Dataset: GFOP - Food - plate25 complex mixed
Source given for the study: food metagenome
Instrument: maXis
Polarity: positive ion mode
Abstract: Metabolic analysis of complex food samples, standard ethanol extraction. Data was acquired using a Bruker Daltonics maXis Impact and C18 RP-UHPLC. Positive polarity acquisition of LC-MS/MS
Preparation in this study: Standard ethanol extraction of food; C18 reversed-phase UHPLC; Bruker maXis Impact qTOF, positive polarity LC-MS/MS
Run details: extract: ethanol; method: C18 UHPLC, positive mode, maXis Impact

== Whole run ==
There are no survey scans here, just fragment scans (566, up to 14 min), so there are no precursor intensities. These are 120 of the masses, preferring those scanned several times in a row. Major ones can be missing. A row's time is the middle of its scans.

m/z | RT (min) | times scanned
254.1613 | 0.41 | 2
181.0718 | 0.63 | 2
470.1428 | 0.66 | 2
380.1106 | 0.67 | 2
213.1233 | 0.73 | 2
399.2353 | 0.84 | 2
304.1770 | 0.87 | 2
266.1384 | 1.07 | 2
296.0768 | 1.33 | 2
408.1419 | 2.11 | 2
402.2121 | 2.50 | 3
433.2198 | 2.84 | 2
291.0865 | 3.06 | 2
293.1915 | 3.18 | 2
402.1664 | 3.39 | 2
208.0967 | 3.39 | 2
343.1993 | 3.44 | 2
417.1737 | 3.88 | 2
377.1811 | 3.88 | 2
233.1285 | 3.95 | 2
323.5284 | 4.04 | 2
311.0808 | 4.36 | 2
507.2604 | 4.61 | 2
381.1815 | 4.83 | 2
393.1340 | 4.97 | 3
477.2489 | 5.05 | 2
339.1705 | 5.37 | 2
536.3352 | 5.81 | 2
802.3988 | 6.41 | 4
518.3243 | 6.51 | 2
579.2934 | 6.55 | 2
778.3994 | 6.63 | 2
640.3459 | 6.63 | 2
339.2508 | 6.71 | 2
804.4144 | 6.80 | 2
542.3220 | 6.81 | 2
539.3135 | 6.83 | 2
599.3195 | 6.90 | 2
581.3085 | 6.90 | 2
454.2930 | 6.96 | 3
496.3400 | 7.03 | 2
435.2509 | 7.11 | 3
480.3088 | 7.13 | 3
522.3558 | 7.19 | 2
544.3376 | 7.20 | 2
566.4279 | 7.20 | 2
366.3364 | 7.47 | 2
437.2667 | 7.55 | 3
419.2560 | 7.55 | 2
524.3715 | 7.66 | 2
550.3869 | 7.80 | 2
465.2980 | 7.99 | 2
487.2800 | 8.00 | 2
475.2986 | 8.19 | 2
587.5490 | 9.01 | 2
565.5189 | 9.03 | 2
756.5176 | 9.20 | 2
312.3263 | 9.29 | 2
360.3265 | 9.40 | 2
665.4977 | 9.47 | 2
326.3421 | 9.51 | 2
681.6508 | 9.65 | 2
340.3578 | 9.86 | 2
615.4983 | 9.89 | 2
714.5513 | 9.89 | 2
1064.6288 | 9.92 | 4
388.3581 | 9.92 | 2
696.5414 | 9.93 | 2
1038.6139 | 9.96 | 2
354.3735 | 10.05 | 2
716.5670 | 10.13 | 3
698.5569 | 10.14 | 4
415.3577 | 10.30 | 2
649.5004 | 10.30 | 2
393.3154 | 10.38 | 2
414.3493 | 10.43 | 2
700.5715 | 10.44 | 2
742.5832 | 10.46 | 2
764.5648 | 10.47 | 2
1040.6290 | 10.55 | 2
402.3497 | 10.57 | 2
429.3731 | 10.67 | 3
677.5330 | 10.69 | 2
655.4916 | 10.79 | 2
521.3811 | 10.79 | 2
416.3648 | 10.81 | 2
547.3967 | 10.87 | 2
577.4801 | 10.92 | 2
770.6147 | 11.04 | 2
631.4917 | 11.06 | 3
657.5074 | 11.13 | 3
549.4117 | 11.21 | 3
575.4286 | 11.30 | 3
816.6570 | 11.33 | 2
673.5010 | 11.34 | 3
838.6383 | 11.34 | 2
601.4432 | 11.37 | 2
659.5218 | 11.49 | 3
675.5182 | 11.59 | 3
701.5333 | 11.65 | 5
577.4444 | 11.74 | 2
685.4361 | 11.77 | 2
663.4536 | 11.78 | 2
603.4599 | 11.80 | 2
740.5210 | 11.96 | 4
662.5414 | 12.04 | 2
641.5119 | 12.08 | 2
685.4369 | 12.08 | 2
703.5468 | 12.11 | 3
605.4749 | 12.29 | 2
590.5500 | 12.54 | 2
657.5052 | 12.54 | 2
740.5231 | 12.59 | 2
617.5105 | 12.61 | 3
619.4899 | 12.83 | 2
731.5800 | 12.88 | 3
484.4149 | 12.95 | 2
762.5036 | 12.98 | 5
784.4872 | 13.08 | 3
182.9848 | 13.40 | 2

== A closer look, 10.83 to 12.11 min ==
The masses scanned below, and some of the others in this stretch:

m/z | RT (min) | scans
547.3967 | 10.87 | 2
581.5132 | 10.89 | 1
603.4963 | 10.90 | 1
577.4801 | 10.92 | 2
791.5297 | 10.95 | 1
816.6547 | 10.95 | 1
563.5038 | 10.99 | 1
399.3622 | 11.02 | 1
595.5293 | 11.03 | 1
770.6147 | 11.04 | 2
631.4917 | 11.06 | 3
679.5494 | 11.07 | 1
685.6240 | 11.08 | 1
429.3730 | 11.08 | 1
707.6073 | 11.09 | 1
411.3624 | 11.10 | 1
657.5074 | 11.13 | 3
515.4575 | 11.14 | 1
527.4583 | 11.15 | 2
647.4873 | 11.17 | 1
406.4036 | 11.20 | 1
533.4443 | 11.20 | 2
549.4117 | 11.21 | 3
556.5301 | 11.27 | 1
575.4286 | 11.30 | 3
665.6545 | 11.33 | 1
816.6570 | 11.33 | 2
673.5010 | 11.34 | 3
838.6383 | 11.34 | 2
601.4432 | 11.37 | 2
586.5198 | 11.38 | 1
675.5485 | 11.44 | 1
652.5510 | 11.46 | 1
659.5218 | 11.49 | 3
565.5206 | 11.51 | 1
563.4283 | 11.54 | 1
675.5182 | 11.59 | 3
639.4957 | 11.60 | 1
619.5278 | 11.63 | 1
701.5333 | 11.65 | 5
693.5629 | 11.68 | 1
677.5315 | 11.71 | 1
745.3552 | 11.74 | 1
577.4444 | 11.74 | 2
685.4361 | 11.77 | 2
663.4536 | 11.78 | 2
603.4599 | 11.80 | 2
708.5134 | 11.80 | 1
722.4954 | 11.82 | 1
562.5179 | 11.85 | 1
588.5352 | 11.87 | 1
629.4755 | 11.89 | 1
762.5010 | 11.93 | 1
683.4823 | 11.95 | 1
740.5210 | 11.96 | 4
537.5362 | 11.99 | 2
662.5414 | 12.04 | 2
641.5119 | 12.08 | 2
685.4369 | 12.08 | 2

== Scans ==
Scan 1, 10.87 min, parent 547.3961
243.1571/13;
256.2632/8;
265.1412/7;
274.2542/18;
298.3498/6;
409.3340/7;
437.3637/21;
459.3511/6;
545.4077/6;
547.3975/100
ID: The ion is C31H56NaO6+. A better scan would help confirm this.

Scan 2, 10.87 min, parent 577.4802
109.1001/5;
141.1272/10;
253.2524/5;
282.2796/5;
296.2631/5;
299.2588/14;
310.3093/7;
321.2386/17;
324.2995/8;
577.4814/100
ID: Tentative formulas, best first: C31H65N2O7+ 0.10. Fragments with one fitting formula: 141.1272 C9H17O+.

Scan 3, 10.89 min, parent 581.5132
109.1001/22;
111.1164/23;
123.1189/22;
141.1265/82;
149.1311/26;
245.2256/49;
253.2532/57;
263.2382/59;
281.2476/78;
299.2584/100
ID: Fragments with one fitting formula: 111.1164 C8H15+.

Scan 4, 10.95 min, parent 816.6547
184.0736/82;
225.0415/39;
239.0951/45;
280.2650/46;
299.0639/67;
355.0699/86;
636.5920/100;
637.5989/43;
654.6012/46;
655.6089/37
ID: Neutral losses: C6H10O5 to 654.6012, C6H12O6 to 636.5920.

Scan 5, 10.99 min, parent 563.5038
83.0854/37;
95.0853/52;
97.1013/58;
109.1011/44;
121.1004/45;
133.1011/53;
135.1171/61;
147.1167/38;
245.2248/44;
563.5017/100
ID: Tentative composition C36H67O4+. The call may need more than this one scan. Estimated probability 0.60.
Peak formulas, by exact mass:
  563.5017 C36H67O4+ precursor
  147.1167 C11H15+
  135.1171 C10H15+
  133.1011 C10H13+
  121.1004 C9H13+
  109.1011 C8H13+
  97.1013 C7H13+
  95.0853 C7H11+
  83.0854 C6H11+

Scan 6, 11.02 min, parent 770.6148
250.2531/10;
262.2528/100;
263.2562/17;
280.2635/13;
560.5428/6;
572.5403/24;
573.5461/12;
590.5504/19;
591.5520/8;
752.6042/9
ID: [M+H]+ of HexCer 38:2;O3, C44H83NO9. Estimated probability 0.99.
Peak formulas, by exact mass:
  752.6042 C44H82NO8+ (loss of H2O)
  590.5504 C38H72NO3+ (loss of C6H12O6)
  573.5461 C35H73O5+ (loss of C9H11NO4)
  572.5403 C38H70NO2+ (loss of C6H14O7)
  280.2635 C18H34NO+
  262.2528 C18H32N+
  250.2531 C17H32N+

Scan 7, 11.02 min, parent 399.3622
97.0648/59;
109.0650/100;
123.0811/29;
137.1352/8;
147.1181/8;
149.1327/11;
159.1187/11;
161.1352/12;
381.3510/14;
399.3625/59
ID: Ion C28H47O+, likely [M+H]+ of C28H46O; structure open. Estimated probability 0.95. Likely class: Steroids and steroid derivatives.
Ranked candidates for C28H46O [M+H]+:
  campest-4-en-3-one, CC(C)C(C)CCC(C)C1CCC2C3CCC4=CC(=O)CCC4(C)C3CCC12C: 0.48
  CCC(C)CCCC(C)C1CCC2C3CCC4=CC(=O)CCC4(C)C3CCC12C: 0.10
  CCC(CCCC1CCC2C3CCC4=CC(=O)CCC4(C)C3CCC12C)C(C)C: 0.04
  CC(C)CCCC(C)C1CCC2C3C(C)CC4=CC(=O)CCC4(C)C3CCC12C: 0.04
  CC(C)CCCC(C)C1CCC2C3CC(C)C4=CC(=O)CCC4(C)C3CCC12C: 0.04
  something else: 0.30
Peak formulas, by exact mass:
  399.3625 C28H47O+ precursor
  381.3510 C28H45+ (loss of H2O)
  149.1327 C11H17+
  123.0811 C8H11O+
  109.0650 C7H9O+
  97.0648 C6H9O+

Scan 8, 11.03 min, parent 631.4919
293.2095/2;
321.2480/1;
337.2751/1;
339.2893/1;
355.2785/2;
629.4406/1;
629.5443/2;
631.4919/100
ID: The ion is C37H68NaO6+. A better scan would help confirm this.

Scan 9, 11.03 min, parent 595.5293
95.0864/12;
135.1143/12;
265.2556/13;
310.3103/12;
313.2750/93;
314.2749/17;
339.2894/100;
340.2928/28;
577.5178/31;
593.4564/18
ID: Neutral losses: H2O to 577.5178.

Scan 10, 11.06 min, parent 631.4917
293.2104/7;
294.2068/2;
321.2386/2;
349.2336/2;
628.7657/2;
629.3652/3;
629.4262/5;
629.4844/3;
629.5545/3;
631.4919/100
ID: The ion is C37H68NaO6+. A better scan would help confirm this.

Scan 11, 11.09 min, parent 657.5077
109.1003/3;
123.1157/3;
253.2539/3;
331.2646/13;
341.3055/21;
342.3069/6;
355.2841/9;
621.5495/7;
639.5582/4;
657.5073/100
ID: Tentative composition C39H70NaO6+.

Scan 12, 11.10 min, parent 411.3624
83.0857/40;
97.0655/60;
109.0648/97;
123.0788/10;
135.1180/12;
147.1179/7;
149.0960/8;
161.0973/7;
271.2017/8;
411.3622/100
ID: Tentative composition C29H47O+. This ion alone may not settle the call. Estimated probability 0.89.
Peak formulas, by exact mass:
  411.3622 C29H47O+ precursor
  149.0960 C10H13O+
  109.0648 C7H9O+
  97.0655 C6H9O+
  83.0857 C6H11+

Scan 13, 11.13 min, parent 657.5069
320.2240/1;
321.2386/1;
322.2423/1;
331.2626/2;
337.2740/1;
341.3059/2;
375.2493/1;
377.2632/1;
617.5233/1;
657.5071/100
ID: Tentative composition C39H70NaO6+.
Peak formulas, by exact mass:
  657.5071 C39H70NaO6+ precursor
  375.2493 C21H36NaO4+
  341.3059 C21H41O3+
  337.2740 C21H37O3+
  331.2626 C22H35O2+
  321.2386 C18H34NaO3+

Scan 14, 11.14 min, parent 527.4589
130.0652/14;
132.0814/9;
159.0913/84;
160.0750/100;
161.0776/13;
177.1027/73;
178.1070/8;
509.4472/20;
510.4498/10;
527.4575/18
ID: [M+H]+ of C34H58N2O2; probably N-lignoceroyl-5-hydroxytryptamide, CCCCCCCCCCCCCCCCCCCCCCCC(=O)NCCc1c[nH]c2ccc(O)cc12 or a near isomer. Estimated probability 0.79. Likely class: Indoles and derivatives.
Peak formulas, by exact mass:
  527.4575 C34H59N2O2+ precursor
  509.4472 C34H57N2O+ (loss of H2O)
  177.1027 C10H13N2O+
  160.0750 C10H10NO+
  159.0913 C10H11N2+
  132.0814 C9H10N+
  130.0652 C9H8N+

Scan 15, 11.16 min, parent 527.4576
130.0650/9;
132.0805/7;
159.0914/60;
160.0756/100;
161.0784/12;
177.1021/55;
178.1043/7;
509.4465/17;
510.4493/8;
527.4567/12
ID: [M+H]+ of C34H58N2O2; probably N-lignoceroyl-5-hydroxytryptamide, CCCCCCCCCCCCCCCCCCCCCCCC(=O)NCCc1c[nH]c2ccc(O)cc12 or a near isomer. Estimated probability 0.79. Likely class: Indoles and derivatives.
Peak formulas, by exact mass:
  527.4567 C34H59N2O2+ precursor
  509.4465 C34H57N2O+ (loss of H2O)
  177.1021 C10H13N2O+
  160.0756 C10H10NO+
  159.0914 C10H11N2+
  132.0805 C9H10N+
  130.0650 C9H8N+

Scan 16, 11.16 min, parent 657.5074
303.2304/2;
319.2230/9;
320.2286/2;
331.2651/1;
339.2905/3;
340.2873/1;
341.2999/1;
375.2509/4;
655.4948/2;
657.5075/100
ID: Tentative composition C39H70NaO6+.
Peak formulas, by exact mass:
  657.5075 C39H70NaO6+ precursor
  339.2905 C21H39O3+
  319.2230 C18H32NaO3+

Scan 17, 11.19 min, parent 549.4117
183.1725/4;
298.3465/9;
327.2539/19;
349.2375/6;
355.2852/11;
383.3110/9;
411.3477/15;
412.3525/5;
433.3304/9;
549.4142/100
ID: Tentative composition C31H58NaO6+.
Peak formulas, by exact mass:
  549.4142 C31H58NaO6+ precursor
  411.3477 C25H47O4+ (loss of C6H11NaO2)
  383.3110 C21H44NaO4+ (loss of C10H14O2)
  355.2852 C21H39O4+ (loss of C10H19NaO2)
  327.2539 C19H35O4+

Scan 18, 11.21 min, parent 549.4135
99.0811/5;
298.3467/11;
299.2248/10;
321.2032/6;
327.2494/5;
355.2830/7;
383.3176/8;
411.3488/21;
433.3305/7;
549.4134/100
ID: The ion is C31H58NaO6+. A better scan would help confirm this.

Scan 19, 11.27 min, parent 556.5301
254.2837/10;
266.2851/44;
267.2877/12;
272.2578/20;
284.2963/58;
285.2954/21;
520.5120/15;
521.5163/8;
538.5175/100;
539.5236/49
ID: Tentative composition C34H70NO4+. This ion alone may not settle the call. Estimated probability 0.66.
Peak formulas, by exact mass:
  538.5175 C34H68NO3+ (loss of H2O)
  272.2578 C16H34NO2+
  266.2851 C18H36N+
  254.2837 C17H36N+

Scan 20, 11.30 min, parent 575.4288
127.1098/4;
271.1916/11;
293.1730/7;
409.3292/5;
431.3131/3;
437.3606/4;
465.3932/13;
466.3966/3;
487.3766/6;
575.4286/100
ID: Ion C33H60NaO6+, likely [M+Na]+ of C33H60O6; structure open. Estimated probability 0.97. Likely class: Glycerolipids.
Peak formulas, by exact mass:
  575.4286 C33H60NaO6+ precursor
  465.3932 C29H53O4+ (loss of C4H7NaO2)
  431.3131 C25H44NaO4+ (loss of C8H16O2)
  293.1730 C15H26NaO4+

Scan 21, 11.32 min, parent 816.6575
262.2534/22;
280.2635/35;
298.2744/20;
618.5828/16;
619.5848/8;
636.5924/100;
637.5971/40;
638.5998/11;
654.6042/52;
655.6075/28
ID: A weak lead: HexCer 40:1;O4, C46H89NO10, [M+H]+. Estimated probability 0.67.
Peak formulas, by exact mass:
  654.6042 C40H80NO5+ (loss of C6H10O5)
  636.5924 C40H78NO4+ (loss of C6H12O6)
  618.5828 C40H76NO3+ (loss of C6H14O7)
  298.2744 C18H36NO2+
  280.2635 C18H34NO+
  262.2534 C18H32N+

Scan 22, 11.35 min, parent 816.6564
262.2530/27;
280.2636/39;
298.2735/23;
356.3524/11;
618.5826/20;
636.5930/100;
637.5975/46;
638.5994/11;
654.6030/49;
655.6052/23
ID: A weak lead: HexCer 40:1;O4, C46H89NO10, [M+H]+. Estimated probability 0.67.
Peak formulas, by exact mass:
  654.6030 C40H80NO5+ (loss of C6H10O5)
  636.5930 C40H78NO4+ (loss of C6H12O6)
  618.5826 C40H76NO3+ (loss of C6H14O7)
  356.3524 C22H46NO2+
  298.2735 C18H36NO2+
  280.2636 C18H34NO+
  262.2530 C18H32N+

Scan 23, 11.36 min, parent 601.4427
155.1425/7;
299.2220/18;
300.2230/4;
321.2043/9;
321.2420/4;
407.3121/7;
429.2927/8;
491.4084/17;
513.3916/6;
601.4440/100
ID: Tentative composition C35H62NaO6+.
Peak formulas, by exact mass:
  601.4440 C35H62NaO6+ precursor
  407.3121 C23H44NaO4+ (loss of C12H18O2)
  321.2420 C20H33O3+
  299.2220 C17H31O4+
  155.1425 C10H19O+

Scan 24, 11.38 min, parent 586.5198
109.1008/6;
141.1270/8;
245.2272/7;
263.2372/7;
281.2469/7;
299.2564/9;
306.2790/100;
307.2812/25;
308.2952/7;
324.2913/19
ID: Ion C38H68NO3+, likely [M+H]+ of C38H67NO3; structure open. Estimated probability 0.88. Likely class: Fatty Acyls.
Ranked candidates for C38H67NO3 [M+H]+:
  CCCCCC=CCC=CCCCCCCCC(=O)NCCOC(=O)CCCCCCCC=CCC=CCCCCC (in silico): 0.18
  CCCCCC=CCC=CCCCCCCCC(=O)N(CCO)C(=O)CCCCCCCC=CCC=CCCCCC: 0.04
  something else: 0.78
Peak formulas, by exact mass:
  308.2952 C20H38NO+
  306.2790 C20H36NO+
  299.2564 C18H35O3+
  281.2469 C18H33O2+
  263.2372 C18H31O+
  245.2272 C18H29+
  141.1270 C9H17O+
  109.1008 C8H13+

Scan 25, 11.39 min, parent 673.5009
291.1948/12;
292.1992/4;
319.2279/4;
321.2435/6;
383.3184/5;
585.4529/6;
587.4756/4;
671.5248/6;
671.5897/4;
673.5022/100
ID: Tentative composition C39H70NaO7+. A better scan would help confirm this.

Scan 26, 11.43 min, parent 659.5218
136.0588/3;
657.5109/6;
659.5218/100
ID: The ion is C39H72NaO6+. A better scan would help confirm this.

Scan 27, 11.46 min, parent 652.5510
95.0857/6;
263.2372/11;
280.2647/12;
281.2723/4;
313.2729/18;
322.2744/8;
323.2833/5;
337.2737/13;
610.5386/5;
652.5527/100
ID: Tentative composition C39H74NO6+. Estimated probability 0.71.
Peak formulas, by exact mass:
  652.5527 C39H74NO6+ precursor
  610.5386 C37H72NO5+ (loss of C2H2O)
  337.2737 C21H37O3+
  322.2744 C20H36NO2+
  313.2729 C19H37O3+
  263.2372 C18H31O+
  95.0857 C7H11+

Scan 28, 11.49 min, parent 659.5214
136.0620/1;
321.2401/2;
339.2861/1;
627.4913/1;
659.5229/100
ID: The ion is C39H72NaO6+. Estimated probability 0.96. Likely class: Glycerolipids. A better scan would help confirm this.
Peak formulas, by exact mass:
  659.5229 C39H72NaO6+ precursor
  339.2861 C19H40NaO3+
  321.2401 C18H34NaO3+

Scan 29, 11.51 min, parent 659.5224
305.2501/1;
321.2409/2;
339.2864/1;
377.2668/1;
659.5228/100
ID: Tentative composition C39H72NaO6+.
Peak formulas, by exact mass:
  659.5228 C39H72NaO6+ precursor
  339.2864 C19H40NaO3+

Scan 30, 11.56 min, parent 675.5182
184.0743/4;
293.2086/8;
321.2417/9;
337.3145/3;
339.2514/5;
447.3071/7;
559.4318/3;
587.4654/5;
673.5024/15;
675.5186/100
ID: The ion is C39H72NaO7+. Estimated probability 0.91. Likely class: Glycerolipids.
Peak formulas, by exact mass:
  675.5186 C39H72NaO7+ precursor
  559.4318 C33H60NaO5+ (loss of C6H12O2)
  447.3071 C25H44NaO5+
  321.2417 C20H33O3+
  293.2086 C16H30NaO3+

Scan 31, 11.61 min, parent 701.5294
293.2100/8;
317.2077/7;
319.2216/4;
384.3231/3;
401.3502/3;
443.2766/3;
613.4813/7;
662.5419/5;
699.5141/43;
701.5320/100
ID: Tentative composition C41H74NaO7+. A better scan would help confirm this.

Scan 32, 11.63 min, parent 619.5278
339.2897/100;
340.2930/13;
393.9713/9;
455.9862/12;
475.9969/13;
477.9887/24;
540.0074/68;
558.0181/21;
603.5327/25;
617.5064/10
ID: Tentative composition C39H71O5+.

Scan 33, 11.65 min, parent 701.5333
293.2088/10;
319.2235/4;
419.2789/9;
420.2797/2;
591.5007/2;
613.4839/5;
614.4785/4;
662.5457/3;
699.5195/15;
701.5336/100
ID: Tentative composition C41H74NaO7+. Estimated probability 0.82. Likely class: Glycerolipids.
Peak formulas, by exact mass:
  701.5336 C41H74NaO7+ precursor
  613.4839 C39H65O5+
  419.2789 C25H39O5+
  319.2235 C18H32NaO3+
  293.2088 C16H30NaO3+

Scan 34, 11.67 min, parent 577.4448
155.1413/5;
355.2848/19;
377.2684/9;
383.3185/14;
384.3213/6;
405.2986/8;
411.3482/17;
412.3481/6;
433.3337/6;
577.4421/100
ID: Tentative composition C33H62NaO6+.
Peak formulas, by exact mass:
  577.4421 C33H62NaO6+ precursor
  411.3482 C25H47O4+ (loss of C8H15NaO2)
  405.2986 C23H42NaO4+ (loss of C10H20O2)
  355.2848 C21H39O4+

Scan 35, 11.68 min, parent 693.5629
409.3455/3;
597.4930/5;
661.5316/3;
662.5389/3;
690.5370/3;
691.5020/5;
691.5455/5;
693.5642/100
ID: Reads as inorganic or metal-containing ion. Estimated probability 0.65.

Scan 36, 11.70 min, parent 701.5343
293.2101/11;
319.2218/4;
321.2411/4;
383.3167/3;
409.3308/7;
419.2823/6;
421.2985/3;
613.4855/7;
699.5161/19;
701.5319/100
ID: Tentative composition C41H74NaO7+.

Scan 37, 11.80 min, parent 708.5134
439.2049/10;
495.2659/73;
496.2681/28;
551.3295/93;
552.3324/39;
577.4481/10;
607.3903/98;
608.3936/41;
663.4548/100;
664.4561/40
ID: Tentative formulas, best first: C51H66NO+ 0.16. Neutral losses: C2H7N to 663.4548.

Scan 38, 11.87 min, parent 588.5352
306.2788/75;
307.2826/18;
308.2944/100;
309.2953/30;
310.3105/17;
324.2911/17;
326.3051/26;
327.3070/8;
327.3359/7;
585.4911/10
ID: Ion C38H70NO3+, likely [M+H]+ of C38H69NO3; structure open. Estimated probability 0.84.
Ranked candidates for C38H69NO3 [M+H]+:
  CCCCCC=CCC=CCCCCCCCC(=O)NCCOC(=O)CCCCCCCC=CCCCCCCCC (in silico): 0.14
  something else: 0.86
Peak formulas, by exact mass:
  326.3051 C20H40NO2+
  310.3105 C20H40NO+
  308.2944 C20H38NO+
  306.2788 C20H36NO+

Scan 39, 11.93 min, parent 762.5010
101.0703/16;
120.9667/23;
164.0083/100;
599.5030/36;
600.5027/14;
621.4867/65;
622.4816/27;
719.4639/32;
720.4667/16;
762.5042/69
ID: Ion C41H74NNaO8P+, likely [M+Na]+ of C41H74NO8P; structure open. Estimated probability 0.94. Likely class: Glycerophospholipids.
Peak formulas, by exact mass:
  762.5042 C41H74NNaO8P+ precursor
  719.4639 C39H69NaO8P+ (loss of C2H5N)
  599.5030 C39H67O4+ (loss of C2H7NNaO4P)
  164.0083 C2H8NNaO4P+

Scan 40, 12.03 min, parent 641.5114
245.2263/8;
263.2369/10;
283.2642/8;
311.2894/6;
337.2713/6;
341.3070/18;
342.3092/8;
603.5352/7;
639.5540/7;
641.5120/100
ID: Tentative composition C39H70NaO5+.

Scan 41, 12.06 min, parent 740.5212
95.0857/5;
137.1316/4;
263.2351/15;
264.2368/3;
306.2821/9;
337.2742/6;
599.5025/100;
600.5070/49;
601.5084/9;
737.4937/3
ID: Comes out with scan 39, and together they fit one molecule, C41H74NO8P, as [M+Na]+ there and [M+H]+ here. Level 3: PE 36:4 | C41H74NO8P | [M+H]+.
Peak formulas, by exact mass:
  599.5025 C39H67O4+ (loss of C2H8NO4P)
  337.2742 C21H37O3+
  95.0857 C7H11+

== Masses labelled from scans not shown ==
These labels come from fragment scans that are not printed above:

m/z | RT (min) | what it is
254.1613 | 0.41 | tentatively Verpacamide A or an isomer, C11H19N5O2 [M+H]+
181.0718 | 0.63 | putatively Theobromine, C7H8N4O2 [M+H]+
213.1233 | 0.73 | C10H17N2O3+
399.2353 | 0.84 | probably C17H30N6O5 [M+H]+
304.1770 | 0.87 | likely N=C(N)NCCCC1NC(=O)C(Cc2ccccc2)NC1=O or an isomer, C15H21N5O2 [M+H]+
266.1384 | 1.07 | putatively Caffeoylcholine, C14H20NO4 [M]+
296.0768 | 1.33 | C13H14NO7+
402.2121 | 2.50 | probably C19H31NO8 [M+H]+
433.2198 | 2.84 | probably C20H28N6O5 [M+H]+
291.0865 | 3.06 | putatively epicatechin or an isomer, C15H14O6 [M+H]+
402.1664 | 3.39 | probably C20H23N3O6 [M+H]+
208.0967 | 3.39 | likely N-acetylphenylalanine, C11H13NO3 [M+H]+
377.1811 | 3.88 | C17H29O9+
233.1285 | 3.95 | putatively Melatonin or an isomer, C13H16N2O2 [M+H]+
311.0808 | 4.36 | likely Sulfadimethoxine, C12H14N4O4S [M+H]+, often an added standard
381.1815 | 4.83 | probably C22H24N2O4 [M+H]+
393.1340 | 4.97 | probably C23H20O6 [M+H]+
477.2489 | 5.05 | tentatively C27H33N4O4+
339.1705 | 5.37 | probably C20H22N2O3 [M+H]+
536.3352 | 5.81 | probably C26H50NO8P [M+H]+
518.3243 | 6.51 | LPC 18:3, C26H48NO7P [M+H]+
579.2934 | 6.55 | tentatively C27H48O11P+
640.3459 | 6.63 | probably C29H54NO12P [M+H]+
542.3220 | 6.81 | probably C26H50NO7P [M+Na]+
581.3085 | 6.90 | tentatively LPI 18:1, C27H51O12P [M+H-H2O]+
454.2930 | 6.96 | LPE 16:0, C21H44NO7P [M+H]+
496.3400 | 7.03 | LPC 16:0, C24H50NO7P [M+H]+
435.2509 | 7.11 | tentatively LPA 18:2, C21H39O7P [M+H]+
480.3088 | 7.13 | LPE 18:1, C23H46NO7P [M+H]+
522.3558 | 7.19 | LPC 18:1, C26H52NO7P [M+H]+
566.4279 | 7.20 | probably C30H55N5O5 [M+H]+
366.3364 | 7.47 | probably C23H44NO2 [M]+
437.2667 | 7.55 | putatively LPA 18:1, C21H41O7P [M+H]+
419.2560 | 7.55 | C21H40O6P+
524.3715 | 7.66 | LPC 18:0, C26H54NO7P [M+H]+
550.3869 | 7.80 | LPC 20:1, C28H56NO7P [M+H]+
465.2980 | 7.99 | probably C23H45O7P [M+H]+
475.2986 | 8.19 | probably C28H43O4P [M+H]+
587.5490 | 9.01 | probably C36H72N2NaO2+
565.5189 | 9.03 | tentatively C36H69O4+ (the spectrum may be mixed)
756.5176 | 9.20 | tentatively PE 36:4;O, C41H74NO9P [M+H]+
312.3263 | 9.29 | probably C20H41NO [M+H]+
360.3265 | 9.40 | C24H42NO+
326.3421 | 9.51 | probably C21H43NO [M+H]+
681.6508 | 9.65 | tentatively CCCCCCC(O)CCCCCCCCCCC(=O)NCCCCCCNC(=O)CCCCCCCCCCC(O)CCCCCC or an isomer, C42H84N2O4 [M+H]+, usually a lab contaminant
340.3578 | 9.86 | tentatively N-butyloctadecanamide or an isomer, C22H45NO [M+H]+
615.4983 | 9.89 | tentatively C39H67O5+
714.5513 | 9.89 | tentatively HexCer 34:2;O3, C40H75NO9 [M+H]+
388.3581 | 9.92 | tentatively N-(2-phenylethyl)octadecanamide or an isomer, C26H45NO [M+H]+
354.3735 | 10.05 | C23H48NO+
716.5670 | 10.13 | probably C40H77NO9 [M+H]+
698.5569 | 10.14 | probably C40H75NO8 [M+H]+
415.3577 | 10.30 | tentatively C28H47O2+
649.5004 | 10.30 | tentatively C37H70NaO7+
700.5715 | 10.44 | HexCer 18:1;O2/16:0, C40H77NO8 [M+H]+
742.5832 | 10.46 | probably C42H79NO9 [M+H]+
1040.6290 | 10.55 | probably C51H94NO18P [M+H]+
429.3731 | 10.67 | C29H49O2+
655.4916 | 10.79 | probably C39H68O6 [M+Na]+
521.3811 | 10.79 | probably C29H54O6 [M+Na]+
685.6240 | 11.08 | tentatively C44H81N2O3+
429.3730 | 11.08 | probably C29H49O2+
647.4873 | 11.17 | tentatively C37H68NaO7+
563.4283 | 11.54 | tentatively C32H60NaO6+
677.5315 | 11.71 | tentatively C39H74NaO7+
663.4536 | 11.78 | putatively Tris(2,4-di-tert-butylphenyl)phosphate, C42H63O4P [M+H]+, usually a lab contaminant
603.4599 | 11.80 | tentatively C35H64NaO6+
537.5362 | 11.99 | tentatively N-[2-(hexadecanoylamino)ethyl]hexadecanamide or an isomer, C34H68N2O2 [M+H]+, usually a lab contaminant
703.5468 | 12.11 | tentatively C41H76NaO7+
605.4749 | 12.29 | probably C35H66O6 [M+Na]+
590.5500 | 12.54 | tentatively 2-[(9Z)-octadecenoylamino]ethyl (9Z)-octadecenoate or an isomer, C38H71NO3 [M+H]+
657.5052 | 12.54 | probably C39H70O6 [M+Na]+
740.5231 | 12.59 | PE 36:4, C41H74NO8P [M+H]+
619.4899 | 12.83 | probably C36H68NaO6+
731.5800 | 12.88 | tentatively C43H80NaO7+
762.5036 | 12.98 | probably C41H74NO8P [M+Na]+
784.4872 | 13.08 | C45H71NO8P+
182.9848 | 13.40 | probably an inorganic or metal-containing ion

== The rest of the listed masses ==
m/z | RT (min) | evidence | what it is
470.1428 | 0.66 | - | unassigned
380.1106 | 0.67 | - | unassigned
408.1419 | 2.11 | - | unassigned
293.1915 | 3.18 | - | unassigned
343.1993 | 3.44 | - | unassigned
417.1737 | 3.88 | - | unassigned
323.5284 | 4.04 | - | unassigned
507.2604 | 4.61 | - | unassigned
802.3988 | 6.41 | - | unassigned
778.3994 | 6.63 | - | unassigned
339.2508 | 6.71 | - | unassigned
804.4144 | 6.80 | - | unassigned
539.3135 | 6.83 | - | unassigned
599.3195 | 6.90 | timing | probably [M+H]+ of the molecule that gives 581.3085 (tentatively LPI 18:1)
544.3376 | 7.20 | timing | probably [M+Na]+ of the molecule that gives 522.3558 (LPC 18:1)
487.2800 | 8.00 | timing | probably [M+Na]+ of the molecule that gives 465.2980 (C23H45O7P)
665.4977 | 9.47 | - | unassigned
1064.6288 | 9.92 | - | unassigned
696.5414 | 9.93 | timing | probably [M+H-H2O]+ of the molecule that gives 714.5513 (tentatively HexCer 34:2;O3)
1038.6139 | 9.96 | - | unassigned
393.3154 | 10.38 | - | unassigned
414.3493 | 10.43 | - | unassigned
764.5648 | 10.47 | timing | probably [M+Na]+ of the molecule that gives 742.5832 (C42H79NO9)
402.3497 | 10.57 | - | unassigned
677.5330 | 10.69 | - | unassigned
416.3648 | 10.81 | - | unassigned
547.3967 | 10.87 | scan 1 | probably C31H56NaO6+
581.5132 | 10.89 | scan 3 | unassigned
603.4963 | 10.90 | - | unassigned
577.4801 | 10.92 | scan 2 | unassigned
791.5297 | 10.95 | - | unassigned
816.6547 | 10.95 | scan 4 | unassigned
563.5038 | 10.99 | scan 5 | tentatively C36H67O4+
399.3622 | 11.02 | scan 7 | probably C28H46O [M+H]+
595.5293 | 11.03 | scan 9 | unassigned
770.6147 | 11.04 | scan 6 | HexCer 38:2;O3, C44H83NO9 [M+H]+
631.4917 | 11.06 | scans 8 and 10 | probably C37H68NaO6+
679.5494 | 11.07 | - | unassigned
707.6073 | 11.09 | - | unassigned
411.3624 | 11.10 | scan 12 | tentatively C29H47O+
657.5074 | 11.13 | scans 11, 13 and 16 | tentatively C39H70NaO6+
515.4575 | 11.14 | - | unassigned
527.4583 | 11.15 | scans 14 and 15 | likely N-lignoceroyl-5-hydroxytryptamide or an isomer, C34H58N2O2 [M+H]+
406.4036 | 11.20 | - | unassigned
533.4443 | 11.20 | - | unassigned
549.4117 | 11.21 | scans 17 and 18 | tentatively C31H58NaO6+
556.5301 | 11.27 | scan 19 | tentatively C34H70NO4+
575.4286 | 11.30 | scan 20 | probably C33H60O6 [M+Na]+
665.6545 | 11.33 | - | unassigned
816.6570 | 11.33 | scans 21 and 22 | tentatively HexCer 40:1;O4, C46H89NO10 [M+H]+
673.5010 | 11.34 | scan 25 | tentatively C39H70NaO7+
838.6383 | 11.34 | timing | probably [M+Na]+ of the molecule that gives 816.6570 (tentatively HexCer 40:1;O4)
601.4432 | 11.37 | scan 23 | tentatively C35H62NaO6+
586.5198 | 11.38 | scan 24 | probably C38H67NO3 [M+H]+
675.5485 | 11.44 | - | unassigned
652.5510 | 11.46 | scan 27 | tentatively C39H74NO6+
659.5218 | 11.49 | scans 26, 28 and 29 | probably C39H72NaO6+
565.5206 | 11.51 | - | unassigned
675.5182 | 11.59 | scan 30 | C39H72NaO7+
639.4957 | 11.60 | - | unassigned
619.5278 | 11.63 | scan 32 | tentatively C39H71O5+
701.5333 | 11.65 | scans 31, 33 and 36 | tentatively C41H74NaO7+
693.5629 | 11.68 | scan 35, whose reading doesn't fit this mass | unassigned
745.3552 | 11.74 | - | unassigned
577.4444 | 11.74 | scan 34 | tentatively C33H62NaO6+
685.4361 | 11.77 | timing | probably [M+Na]+ of the molecule that gives 663.4536 (putatively Tris(2,4-di-tert-butylphenyl)phosphate), usually a lab contaminant
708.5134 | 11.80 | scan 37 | unassigned
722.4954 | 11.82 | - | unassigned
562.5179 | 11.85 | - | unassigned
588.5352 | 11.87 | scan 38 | probably C38H69NO3 [M+H]+
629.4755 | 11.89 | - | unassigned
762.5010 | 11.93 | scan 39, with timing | probably [M+Na]+ of the molecule that gives 740.5210 (PE 36:4)
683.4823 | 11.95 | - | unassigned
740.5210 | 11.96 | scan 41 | PE 36:4, C41H74NO8P [M+H]+
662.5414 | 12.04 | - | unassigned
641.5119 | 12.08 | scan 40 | tentatively C39H70NaO5+
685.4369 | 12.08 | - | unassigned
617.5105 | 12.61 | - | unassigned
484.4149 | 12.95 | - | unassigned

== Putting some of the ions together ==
- At 6.90 min, 2 masses probably come from one molecule, tentatively LPI 18:1 (C27H51O12P): 581.3085 [M+H-H2O]+ and 599.3195 [M+H]+.
- At 7.19 min, 2 masses probably come from one molecule, LPC 18:1 (C26H52NO7P): 522.3558 [M+H]+ and 544.3376 [M+Na]+.
- At 7.99 min, 2 masses probably come from one molecule, C23H45O7P: 465.2980 [M+H]+ and 487.2800 [M+Na]+.
- At 9.89 min, 2 masses probably come from one molecule, tentatively HexCer 34:2;O3 (C40H75NO9): 714.5513 [M+H]+ and 696.5414 [M+H-H2O]+.
- At 10.46 min, 2 masses probably come from one molecule, C42H79NO9: 742.5832 [M+H]+ and 764.5648 [M+Na]+.
- At 11.33 min, 2 masses probably come from one molecule, tentatively HexCer 40:1;O4 (C46H89NO10): 816.6570 [M+H]+ and 838.6383 [M+Na]+.
- At 11.78 min, 2 masses probably come from one molecule, putatively Tris(2,4-di-tert-butylphenyl)phosphate (C42H63O4P), usually a lab contaminant: 663.4536 [M+H]+ and 685.4361 [M+Na]+.
- At 11.96 min, 2 masses probably come from one molecule, PE 36:4 (C41H74NO8P): 740.5210 [M+H]+ and 762.5010 [M+Na]+.